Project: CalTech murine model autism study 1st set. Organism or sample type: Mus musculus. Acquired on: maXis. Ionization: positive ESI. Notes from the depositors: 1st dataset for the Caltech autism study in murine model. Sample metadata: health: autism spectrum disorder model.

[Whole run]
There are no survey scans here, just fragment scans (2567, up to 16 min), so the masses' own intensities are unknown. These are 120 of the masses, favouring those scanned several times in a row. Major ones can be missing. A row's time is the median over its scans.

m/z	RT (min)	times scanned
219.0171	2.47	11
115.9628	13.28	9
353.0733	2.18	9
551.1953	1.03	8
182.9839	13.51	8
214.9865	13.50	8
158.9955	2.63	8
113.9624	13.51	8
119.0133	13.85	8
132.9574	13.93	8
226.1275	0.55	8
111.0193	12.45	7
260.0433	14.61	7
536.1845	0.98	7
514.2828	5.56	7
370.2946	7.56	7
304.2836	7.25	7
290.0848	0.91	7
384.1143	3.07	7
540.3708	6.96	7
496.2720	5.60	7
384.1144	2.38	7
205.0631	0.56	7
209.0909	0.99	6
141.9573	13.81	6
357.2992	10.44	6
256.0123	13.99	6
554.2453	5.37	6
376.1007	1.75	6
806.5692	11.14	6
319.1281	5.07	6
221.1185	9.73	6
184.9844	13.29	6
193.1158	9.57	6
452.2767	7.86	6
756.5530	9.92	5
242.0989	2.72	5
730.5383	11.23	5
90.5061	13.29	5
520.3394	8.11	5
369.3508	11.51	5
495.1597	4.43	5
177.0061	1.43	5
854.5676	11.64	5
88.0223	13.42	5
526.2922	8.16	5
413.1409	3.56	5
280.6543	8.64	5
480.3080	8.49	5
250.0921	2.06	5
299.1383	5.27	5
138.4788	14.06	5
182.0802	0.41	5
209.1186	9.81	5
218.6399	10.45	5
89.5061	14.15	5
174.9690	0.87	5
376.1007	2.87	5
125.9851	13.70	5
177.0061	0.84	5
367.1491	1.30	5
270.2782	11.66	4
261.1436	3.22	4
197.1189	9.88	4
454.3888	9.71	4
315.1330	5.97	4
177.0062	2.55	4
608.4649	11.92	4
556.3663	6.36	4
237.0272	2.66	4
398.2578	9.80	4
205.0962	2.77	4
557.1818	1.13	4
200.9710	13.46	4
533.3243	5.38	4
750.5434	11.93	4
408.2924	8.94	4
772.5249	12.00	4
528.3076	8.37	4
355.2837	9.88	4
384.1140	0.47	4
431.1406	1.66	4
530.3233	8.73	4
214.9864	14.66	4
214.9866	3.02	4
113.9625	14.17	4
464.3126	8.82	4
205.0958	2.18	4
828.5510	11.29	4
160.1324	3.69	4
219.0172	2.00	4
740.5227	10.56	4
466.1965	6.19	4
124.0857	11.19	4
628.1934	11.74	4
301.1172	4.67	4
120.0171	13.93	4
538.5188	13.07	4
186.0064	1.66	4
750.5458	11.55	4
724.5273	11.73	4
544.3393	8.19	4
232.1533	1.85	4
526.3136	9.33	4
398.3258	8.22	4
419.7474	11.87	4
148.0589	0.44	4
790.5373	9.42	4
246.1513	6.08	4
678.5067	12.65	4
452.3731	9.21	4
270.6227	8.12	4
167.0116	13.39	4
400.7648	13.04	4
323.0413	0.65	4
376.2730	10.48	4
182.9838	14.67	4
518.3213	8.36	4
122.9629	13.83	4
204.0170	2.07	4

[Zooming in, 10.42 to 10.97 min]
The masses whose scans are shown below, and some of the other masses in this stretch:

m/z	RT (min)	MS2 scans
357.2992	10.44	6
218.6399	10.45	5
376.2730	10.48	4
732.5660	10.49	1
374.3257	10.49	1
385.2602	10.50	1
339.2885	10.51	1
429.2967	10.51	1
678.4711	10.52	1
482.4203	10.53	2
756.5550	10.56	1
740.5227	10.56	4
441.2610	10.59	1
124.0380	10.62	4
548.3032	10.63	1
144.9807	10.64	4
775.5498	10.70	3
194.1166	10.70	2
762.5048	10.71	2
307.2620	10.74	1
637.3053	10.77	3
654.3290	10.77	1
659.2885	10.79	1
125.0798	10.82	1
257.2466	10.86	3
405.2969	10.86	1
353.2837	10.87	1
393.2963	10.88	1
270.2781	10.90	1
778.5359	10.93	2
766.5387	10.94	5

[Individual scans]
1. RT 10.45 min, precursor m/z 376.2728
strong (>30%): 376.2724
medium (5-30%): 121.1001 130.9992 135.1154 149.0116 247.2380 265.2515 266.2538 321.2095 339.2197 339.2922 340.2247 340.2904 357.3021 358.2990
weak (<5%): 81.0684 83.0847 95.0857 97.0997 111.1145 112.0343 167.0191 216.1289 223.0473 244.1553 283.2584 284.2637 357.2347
Fragments with one fitting formula: 135.1154 C10H15+, 121.1001 C9H13+, 97.0997 C7H13+, 95.0857 C7H11+, 83.0847 C6H11+. No formula scored well. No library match.

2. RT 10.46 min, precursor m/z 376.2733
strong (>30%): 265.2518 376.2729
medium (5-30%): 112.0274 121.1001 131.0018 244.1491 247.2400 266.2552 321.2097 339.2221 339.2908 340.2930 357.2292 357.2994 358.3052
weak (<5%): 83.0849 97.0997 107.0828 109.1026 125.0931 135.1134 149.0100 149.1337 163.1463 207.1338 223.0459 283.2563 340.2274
Fragments with one fitting formula: 121.1001 C9H13+, 97.0997 C7H13+, 83.0849 C6H11+. No formula scored well. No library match.

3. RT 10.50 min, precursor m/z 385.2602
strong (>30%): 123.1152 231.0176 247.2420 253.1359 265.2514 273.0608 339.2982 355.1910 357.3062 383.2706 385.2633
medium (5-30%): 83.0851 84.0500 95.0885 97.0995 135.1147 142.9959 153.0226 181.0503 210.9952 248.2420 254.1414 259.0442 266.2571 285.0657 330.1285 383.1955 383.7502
Fragments with one fitting formula: 142.9959 C5H3O5+, 97.0995 C7H13+, 83.0851 C6H11+. No formula scored well. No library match.

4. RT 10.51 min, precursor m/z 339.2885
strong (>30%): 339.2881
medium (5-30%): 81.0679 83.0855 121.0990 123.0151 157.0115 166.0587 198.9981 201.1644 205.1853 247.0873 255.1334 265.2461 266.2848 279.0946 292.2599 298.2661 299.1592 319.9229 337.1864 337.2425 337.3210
Tentative composition C21H39O3+. Possibly formed in the source.

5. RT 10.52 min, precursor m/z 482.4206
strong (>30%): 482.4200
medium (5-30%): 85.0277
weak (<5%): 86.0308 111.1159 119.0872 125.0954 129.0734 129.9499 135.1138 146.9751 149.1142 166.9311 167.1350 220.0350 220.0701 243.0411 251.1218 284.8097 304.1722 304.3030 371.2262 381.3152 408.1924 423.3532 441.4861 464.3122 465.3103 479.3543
Fragments with one fitting formula: 111.1159 C8H15+, 85.0277 C4H5O2+. No formula scored well. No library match.

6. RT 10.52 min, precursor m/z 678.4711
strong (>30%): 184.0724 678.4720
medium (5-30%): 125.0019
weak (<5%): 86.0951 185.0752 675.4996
The ion is C35H69NO9P+. Estimated probability 0.98. Likely class: Glycerophospholipids.

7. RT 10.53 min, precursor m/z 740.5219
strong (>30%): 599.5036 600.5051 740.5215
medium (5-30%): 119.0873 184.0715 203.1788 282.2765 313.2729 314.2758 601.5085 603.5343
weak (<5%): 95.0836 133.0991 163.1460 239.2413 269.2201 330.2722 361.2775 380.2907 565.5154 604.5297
Assigned ions: 603.5343 C39H71O4+, 599.5036 C39H67O4+, 313.2729 C19H37O3+. The ion is C41H75NO8P+. Estimated probability 1.00. Likely class: Glycerophospholipids.

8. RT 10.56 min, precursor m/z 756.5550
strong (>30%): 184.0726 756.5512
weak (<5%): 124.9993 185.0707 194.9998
Assigned product ions: 184.0726 C5H15NO4P+, 124.9993 C2H6O4P+. Lipid: PC 34:3 (C42H78NO8P, [M+H]+). Sum composition; the individual chains are not resolved.

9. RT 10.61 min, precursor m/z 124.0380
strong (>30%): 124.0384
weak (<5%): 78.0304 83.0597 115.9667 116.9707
Tentative composition C6H6NO2+. This scan alone may not settle the call.

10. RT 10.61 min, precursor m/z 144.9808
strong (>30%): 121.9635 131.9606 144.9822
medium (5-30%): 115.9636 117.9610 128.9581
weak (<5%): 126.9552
Likely inorganic or metal-containing ion. Estimated probability 0.80.

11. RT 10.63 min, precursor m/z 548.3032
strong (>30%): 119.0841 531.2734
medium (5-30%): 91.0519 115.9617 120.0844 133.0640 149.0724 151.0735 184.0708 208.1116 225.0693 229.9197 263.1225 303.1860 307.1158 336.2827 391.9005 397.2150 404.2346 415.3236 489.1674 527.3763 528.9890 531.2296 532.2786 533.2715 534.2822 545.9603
Precursor loses NH3 to 531.2734. Tentative composition C33H42NO6+. This scan alone may not settle the call. Estimated probability 0.59.

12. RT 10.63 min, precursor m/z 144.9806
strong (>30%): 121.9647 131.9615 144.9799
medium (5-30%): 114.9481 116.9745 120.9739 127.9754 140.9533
Likely inorganic or metal-containing ion. Estimated probability 0.80.

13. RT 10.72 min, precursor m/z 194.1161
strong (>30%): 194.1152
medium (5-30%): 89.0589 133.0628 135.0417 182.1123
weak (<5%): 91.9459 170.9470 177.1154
Precursor loses C3H9N to 135.0417. The ion is C11H16NO2+. This scan alone may not settle the call.

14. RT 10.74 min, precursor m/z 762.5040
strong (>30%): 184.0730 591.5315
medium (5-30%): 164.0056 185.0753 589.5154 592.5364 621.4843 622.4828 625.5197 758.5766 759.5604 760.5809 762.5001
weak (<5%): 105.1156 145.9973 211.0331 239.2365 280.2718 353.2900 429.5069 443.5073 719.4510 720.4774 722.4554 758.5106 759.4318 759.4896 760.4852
Precursor loses C2H8NO4P to 621.4843. Tentative composition C43H73NO8P+. Estimated probability 0.80.

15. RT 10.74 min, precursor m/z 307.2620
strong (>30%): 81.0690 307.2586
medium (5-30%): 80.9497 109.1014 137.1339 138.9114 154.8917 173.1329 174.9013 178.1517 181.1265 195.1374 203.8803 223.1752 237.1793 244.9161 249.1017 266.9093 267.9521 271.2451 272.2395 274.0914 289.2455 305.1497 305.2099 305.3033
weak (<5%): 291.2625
Peaks explained: 195.1374 C12H19O2+, 109.1014 C8H13+, 81.0690 C6H9+. Ion C20H35O2+, likely [M+H]+ of C20H34O2; structure open.

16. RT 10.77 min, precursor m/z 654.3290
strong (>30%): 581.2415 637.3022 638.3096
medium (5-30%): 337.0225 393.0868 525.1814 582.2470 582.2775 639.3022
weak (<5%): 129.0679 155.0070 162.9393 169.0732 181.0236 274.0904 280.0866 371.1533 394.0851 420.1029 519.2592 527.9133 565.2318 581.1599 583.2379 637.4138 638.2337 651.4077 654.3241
Precursor loses NH3 to 637.3022. Tentative composition C33H54NO8P2+. This spectrum alone may not be enough to confirm it. Estimated probability 0.64.
Candidates for C33H50O8P2 [M+NH4]+, with the chance of each:
  CC(C)(C)c1ccc(OP2(=O)OCC3(CO2)COP(=O)(Oc2ccc(C(C)(C)C)cc2C(C)(C)C)OC3)c(C(C)(C)C)c1, p=0.30
  other, p=0.70

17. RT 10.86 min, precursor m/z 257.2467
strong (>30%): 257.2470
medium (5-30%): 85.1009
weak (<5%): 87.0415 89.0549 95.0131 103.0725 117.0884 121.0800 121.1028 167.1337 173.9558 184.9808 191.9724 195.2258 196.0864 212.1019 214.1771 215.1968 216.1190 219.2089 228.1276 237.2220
Ion C16H33O2+, likely [M+H]+ of C16H32O2; structure open.

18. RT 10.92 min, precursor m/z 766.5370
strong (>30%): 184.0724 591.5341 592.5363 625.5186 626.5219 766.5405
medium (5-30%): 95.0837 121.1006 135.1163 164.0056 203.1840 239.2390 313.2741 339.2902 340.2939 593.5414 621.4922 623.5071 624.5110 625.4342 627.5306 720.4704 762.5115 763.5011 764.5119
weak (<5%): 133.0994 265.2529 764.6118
Precursor loses C2H8NO4P to 625.5186. Fragments with one fitting formula: 135.1163 C10H15+, 121.1006 C9H13+. No formula scored well. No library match.

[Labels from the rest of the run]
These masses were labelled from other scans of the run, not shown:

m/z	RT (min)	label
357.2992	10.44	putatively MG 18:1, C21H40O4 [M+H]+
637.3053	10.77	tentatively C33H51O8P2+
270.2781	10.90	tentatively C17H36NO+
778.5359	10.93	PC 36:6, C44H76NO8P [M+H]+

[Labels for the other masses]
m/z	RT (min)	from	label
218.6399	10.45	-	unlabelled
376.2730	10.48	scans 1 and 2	unlabelled
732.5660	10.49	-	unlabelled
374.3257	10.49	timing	probably [M+NH4]+ of the molecule that gives 357.2992 (putatively MG 18:1)
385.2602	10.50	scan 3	unlabelled
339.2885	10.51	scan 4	tentatively C21H39O3+
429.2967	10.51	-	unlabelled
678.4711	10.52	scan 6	C35H69NO9P+
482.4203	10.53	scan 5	unlabelled
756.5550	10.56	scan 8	PC 34:3, C42H78NO8P [M+H]+
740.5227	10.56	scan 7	C41H75NO8P+
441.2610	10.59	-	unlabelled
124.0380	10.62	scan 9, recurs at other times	tentatively C6H6NO2+ (perhaps background, or a peak's tail)
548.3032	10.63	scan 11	tentatively C33H42NO6+
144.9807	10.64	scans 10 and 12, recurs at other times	probably an inorganic or metal-containing ion (perhaps background, or a peak's tail)
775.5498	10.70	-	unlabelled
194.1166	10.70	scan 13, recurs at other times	probably C11H16NO2+ (perhaps background, or a peak's tail)
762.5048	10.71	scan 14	tentatively C43H73NO8P+
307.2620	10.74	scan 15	probably C20H34O2 [M+H]+
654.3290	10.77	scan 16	tentatively C33H54NO8P2+
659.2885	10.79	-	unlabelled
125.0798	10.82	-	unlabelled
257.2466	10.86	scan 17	probably C16H32O2 [M+H]+
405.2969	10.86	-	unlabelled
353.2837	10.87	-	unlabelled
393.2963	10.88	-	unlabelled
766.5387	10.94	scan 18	unlabelled

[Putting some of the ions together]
- At 10.44 min, 2 masses probably come from one molecule, putatively MG 18:1 (C21H40O4): 357.2992 [M+H]+ and 374.3257 [M+NH4]+.